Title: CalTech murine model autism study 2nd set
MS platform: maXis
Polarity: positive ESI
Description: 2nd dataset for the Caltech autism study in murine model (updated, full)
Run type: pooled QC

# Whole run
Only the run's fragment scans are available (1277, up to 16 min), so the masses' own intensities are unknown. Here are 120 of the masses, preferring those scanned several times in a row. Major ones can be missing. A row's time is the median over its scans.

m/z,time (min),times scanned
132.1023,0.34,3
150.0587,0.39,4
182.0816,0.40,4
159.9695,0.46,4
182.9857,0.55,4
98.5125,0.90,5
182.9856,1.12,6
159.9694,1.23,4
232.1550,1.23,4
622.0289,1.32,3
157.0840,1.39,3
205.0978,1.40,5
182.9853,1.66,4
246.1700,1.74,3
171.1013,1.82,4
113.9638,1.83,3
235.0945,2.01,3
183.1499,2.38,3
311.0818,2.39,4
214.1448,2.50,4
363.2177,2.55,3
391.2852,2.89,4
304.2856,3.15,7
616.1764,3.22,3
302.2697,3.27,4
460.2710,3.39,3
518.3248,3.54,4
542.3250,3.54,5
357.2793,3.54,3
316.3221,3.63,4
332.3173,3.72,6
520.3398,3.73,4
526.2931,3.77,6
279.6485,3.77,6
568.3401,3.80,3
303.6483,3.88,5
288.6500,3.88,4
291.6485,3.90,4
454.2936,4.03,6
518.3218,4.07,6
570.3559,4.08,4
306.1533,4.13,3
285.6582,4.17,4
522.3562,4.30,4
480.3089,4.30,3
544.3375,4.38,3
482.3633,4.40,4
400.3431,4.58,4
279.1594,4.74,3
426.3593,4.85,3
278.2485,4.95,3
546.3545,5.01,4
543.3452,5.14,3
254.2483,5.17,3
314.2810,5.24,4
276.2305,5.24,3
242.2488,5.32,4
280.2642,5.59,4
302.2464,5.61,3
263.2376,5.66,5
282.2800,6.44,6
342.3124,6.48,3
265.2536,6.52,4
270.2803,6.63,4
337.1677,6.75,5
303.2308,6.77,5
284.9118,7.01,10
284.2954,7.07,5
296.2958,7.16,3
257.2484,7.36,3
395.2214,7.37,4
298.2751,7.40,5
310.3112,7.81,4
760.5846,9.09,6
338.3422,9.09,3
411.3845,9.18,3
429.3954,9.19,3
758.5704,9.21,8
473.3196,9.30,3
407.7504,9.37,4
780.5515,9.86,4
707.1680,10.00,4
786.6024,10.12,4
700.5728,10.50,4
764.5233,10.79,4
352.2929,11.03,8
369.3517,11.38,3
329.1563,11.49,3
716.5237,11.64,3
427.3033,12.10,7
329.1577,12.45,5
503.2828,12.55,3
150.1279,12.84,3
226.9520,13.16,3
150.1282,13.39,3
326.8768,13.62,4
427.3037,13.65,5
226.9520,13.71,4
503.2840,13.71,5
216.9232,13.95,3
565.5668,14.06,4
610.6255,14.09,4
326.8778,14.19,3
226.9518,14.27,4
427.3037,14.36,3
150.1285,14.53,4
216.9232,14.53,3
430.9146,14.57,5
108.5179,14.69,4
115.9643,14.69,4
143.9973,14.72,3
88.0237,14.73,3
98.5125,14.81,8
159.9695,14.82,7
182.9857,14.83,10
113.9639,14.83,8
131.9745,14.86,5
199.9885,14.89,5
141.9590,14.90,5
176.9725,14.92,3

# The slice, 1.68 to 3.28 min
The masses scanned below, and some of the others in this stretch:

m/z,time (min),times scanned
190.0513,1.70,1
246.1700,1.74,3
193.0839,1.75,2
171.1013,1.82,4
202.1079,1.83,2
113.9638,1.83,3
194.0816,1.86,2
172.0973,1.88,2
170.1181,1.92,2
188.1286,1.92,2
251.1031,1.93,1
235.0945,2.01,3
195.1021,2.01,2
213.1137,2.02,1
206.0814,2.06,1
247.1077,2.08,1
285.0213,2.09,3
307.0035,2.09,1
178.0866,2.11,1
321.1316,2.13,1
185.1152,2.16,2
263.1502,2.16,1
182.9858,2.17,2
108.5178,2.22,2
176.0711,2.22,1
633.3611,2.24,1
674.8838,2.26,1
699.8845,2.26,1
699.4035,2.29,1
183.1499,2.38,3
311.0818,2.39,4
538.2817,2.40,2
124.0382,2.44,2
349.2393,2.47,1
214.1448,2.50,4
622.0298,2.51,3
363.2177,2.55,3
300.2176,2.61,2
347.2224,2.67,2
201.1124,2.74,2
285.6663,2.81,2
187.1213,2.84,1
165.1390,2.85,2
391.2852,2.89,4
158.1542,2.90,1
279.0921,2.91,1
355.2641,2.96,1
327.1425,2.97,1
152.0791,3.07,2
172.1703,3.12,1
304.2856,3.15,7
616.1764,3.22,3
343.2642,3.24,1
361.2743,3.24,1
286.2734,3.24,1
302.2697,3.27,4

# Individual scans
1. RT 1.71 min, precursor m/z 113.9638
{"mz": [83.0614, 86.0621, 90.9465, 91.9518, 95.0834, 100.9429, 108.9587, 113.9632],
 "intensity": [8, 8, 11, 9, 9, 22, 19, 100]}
Reads as iron adduct ion (FeC2H4NO+). This scan alone may not settle the call.

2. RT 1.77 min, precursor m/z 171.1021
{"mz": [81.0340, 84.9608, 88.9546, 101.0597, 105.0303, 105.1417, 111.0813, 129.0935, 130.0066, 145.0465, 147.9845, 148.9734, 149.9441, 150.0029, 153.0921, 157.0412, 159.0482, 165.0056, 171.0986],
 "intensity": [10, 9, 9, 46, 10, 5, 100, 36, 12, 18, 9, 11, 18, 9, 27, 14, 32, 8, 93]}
Neutral losses: H2O to 153.0921, C2H4O2 to 111.0813.

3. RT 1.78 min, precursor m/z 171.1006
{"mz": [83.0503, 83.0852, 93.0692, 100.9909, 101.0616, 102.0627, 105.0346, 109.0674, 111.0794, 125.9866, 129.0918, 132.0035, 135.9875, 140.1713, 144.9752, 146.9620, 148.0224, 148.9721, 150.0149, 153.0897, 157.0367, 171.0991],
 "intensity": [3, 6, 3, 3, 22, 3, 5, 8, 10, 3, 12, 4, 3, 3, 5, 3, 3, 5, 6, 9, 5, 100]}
Neutral losses: H2O to 153.0897, C2H4O2 to 111.0794.

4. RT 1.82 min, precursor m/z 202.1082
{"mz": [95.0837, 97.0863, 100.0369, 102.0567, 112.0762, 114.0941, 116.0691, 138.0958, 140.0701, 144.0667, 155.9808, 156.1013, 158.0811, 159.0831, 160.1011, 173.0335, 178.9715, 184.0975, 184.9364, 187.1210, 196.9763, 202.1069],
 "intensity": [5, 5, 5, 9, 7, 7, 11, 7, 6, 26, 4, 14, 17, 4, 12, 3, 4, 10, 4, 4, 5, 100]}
Neutral losses: H2O to 184.0975. The ion is C9H16NO4+. This scan alone may not settle the call.

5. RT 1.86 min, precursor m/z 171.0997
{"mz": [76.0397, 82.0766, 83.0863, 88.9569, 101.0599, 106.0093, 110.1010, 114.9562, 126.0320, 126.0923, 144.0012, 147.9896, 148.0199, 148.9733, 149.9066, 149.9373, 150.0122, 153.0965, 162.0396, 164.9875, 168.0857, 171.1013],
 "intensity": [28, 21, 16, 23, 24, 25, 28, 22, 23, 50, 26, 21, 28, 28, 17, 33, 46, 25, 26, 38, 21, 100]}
Not annotated.

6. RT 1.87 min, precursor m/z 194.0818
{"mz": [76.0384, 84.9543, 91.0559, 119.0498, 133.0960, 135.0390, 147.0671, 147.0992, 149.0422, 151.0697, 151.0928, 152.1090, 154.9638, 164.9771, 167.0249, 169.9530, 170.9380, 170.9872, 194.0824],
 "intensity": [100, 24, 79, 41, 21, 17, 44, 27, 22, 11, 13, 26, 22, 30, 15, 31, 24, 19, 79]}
Neutral losses: C2H5NO2 to 119.0498. C10H12NO3+; most likely C10H11NO3 as [M+H]+. No structure assigned.

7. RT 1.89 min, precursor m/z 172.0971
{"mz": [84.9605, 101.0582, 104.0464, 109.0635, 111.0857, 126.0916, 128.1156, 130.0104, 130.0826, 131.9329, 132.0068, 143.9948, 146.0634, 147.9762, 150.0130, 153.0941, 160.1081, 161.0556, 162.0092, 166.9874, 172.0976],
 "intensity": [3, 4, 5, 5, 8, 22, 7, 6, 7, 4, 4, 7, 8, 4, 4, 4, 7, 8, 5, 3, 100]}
Neutral losses: CH2O2 to 126.0916. C8H14NO3+; most likely C8H13NO3 as [M+H]+. No structure assigned.

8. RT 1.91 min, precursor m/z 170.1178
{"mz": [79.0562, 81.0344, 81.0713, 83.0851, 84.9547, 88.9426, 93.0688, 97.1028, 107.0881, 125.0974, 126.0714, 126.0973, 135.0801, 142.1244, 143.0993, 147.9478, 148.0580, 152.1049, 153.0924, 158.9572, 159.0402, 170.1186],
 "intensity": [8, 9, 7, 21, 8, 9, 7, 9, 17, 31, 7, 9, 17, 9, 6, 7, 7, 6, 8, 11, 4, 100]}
Neutral losses: NH3 to 153.0924, H2O + NH3 to 135.0801, CH3NO to 125.0974. The ion is C9H16NO2+.

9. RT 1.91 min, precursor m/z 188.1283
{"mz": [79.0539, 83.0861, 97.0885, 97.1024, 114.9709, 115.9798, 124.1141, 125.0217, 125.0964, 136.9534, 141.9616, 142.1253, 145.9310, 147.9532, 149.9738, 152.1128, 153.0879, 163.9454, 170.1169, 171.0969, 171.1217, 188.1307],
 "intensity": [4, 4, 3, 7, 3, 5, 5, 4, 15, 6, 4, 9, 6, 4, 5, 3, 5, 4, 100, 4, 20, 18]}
Neutral losses: H2O to 170.1169. C9H18NO3+; most likely C9H17NO3 as [M+H]+. No structure assigned. This scan alone may not settle the call.

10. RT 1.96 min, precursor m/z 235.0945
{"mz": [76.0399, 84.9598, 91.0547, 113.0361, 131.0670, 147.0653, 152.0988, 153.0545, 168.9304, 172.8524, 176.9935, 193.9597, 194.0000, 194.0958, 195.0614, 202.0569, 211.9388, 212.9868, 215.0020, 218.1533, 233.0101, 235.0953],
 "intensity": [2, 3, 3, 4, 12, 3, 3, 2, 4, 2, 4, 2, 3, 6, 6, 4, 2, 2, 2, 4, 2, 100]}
Unknown.

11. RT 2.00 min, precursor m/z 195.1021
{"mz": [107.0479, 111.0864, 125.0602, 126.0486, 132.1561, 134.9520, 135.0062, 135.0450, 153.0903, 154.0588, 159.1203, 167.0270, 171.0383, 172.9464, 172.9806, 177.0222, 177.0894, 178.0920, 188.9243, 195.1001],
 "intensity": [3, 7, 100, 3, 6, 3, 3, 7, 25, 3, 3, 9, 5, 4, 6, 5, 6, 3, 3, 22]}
C11H15O3+; most likely C11H14O3 as [M+H]+. No structure assigned.

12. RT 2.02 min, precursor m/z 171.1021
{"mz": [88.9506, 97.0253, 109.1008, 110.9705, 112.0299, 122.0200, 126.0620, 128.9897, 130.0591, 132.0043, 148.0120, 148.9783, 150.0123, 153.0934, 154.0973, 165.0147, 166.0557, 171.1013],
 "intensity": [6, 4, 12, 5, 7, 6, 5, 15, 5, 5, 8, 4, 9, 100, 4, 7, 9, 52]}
Best ion formula, uncertain: C9H15O3+. This ion alone may not settle the call.

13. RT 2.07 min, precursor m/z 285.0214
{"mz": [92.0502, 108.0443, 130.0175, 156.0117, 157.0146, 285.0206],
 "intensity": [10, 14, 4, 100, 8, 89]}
Tentatively Sulfachloropyridazine, Nc1ccc(S(=O)(=O)Nc2ccc(Cl)nn2)cc1 (C10H9ClN4O2S, [M+H]+). Class: Benzene and substituted derivatives.
Possible structures for C10H9ClN4O2S [M+H]+ (probability): 0.65 Sulfachloropyridazine, Nc1ccc(S(=O)(=O)Nc2ccc(Cl)nn2)cc1; 0.04 Sulfaclozine, Nc1ccc(S(=O)(=O)Nc2cncc(Cl)n2)cc1; 0.31 something else

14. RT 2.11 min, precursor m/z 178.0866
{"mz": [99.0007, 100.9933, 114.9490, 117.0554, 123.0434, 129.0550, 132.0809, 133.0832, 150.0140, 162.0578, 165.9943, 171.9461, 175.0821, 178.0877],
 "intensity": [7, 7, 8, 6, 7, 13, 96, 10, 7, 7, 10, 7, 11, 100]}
Neutral losses: CH2O2 to 132.0809. C10H12NO2+; most likely C10H11NO2 as [M+H]+. No structure assigned. This scan alone may not settle the call.
Possible structures for C10H11NO2 [M+H]+ (probability): 0.11 1,2,3,4-Tetrahydroisoquinoline-3-carboxylic acid, O=C(O)C1Cc2ccccc2CN1; 0.89 something else

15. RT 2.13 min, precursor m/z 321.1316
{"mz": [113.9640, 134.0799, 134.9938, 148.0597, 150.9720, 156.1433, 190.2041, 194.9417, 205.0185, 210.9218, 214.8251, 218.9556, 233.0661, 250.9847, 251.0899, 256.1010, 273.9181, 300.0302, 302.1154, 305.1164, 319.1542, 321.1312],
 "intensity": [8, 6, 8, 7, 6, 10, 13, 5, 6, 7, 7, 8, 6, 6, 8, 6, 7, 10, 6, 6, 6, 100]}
Best ion formula, uncertain: C15H22NaO6+. This ion alone may not settle the call.

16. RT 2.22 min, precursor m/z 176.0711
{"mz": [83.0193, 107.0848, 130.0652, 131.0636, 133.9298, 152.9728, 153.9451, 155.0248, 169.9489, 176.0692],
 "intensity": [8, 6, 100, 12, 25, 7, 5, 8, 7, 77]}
Neutral losses: CH2O2 to 130.0652. Tentative formulas, best first: C10H10NO2+, score 0.55. The first would be C10H9NO2 as [M+H]+.

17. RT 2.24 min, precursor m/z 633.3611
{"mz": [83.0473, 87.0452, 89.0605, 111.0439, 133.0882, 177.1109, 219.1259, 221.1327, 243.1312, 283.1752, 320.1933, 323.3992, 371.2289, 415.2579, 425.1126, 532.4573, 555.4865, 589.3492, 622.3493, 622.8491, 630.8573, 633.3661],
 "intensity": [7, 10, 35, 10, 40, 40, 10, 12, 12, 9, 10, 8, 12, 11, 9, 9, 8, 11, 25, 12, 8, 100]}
Unknown.

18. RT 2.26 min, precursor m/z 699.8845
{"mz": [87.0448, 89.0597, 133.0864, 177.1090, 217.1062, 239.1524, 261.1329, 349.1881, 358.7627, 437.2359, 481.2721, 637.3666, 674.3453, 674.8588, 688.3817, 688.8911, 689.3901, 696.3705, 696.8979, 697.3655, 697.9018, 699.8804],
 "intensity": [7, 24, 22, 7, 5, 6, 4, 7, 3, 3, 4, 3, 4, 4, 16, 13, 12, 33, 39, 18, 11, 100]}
Unknown.

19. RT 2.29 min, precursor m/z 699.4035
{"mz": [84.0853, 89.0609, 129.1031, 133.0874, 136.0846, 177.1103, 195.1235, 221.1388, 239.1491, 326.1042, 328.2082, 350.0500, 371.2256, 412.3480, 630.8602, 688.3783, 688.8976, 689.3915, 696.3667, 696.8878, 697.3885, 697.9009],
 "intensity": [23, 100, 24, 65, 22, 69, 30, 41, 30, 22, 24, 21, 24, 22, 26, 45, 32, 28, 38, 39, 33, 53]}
Not annotated.

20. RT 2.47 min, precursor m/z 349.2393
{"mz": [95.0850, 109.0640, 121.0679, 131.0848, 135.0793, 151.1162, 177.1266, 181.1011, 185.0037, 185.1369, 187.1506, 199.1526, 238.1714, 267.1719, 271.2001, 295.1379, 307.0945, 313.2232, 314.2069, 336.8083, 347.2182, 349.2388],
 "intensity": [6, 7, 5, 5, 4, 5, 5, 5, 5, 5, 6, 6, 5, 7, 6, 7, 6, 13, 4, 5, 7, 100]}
Best ion formula, uncertain: C21H33O4+. This scan alone may not settle the call.

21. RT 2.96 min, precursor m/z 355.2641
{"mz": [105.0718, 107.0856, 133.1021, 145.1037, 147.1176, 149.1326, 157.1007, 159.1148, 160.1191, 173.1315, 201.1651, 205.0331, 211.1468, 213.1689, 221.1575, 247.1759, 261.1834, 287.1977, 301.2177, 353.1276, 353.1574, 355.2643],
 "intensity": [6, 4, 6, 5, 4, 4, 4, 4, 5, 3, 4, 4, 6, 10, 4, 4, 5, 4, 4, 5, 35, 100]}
The ion is C24H35O2+.

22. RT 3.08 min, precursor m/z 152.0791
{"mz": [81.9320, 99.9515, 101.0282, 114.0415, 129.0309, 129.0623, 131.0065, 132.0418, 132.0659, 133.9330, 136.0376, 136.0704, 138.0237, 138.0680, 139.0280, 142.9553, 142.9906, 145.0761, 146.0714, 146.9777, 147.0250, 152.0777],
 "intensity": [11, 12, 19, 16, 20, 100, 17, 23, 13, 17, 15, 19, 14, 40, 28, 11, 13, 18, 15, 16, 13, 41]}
Not annotated.

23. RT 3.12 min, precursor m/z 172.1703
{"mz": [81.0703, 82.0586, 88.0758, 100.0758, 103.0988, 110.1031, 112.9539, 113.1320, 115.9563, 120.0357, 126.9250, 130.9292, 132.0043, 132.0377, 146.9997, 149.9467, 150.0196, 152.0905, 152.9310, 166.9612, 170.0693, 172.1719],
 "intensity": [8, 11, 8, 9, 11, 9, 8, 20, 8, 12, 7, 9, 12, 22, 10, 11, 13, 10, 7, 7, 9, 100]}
Not annotated.

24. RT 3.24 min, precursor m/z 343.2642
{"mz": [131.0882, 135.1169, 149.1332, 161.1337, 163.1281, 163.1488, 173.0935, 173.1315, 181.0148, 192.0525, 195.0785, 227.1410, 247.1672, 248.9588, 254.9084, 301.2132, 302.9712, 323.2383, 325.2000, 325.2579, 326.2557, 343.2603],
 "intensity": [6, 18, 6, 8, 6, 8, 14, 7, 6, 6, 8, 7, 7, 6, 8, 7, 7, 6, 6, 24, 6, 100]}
No confident match or formula.

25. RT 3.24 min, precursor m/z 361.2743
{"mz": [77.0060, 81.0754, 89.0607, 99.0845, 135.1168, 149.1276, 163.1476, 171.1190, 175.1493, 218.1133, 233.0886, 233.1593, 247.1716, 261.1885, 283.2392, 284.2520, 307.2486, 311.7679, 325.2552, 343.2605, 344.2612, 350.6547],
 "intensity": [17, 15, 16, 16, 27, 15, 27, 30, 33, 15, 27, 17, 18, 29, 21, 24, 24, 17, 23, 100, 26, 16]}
Neutral losses: 2 H2O to 325.2552. The ion is C23H37O3+. Some main peaks are unassigned, so the spectrum may be mixed.

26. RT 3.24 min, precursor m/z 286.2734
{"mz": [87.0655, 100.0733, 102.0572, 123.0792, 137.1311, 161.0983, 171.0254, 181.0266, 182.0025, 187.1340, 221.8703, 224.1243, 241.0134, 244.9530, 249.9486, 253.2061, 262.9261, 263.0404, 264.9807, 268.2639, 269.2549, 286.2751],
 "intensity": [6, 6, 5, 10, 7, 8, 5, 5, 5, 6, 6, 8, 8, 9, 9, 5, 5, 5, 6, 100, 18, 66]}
Neutral losses: H2O to 268.2639. C17H36NO2+; most likely C17H35NO2 as [M+H]+. No structure assigned.

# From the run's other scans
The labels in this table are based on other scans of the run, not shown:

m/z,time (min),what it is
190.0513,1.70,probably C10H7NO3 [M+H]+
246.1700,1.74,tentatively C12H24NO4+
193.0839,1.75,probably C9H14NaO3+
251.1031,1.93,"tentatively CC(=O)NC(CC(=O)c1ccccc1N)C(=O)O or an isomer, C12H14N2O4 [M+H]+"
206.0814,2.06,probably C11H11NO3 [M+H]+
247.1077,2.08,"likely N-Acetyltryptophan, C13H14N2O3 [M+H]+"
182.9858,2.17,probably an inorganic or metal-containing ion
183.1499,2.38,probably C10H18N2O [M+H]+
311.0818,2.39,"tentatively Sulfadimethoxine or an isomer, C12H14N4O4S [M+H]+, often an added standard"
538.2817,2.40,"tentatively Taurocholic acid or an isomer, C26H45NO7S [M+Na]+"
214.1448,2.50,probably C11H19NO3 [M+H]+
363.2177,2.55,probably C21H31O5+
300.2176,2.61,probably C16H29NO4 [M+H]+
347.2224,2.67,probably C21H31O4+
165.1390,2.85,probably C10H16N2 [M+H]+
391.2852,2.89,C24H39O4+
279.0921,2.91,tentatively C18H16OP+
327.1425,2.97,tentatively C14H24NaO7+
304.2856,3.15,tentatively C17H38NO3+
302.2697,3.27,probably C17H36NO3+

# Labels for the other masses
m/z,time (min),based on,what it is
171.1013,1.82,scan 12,tentatively C9H15O3+
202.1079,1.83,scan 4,probably C9H16NO4+
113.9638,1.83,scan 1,probably an iron adduct ion
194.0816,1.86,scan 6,probably C10H11NO3 [M+H]+
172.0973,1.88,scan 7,probably C8H13NO3 [M+H]+
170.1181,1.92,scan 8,probably C9H16NO2+
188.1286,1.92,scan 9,probably C9H17NO3 [M+H]+
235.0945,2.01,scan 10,unassigned
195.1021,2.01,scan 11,probably C11H14O3 [M+H]+
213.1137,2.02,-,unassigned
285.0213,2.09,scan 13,"tentatively Sulfachloropyridazine, C10H9ClN4O2S [M+H]+, often an added standard"
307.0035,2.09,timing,"probably [M+Na]+ of the molecule that gives 285.0213 (tentatively Sulfachloropyridazine), often an added standard"
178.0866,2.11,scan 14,probably C10H11NO2 [M+H]+
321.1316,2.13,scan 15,tentatively C15H22NaO6+
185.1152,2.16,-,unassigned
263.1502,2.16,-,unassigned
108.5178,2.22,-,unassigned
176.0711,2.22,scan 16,unassigned
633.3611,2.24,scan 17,unassigned
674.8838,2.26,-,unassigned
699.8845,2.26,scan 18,unassigned
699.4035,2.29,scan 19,unassigned
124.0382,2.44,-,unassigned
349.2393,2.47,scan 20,tentatively C21H33O4+
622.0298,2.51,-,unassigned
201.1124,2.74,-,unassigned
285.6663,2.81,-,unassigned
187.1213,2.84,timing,probably [M+Na]+ of the molecule that gives 165.1390 (C10H16N2)
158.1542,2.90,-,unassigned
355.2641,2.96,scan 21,probably C24H35O2+
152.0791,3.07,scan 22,unassigned
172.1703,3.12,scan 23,unassigned
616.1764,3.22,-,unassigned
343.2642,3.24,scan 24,unassigned
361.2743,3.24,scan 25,probably C23H37O3+ (the spectrum may be mixed)
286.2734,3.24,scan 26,probably C17H35NO2 [M+H]+

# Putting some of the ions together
- At 2.09 min, 2 masses probably come from one molecule, tentatively Sulfachloropyridazine (C10H9ClN4O2S), often an added standard: 285.0213 [M+H]+ and 307.0035 [M+Na]+.
- At 2.85 min, 2 masses probably come from one molecule, C10H16N2: 165.1390 [M+H]+ and 187.1213 [M+Na]+.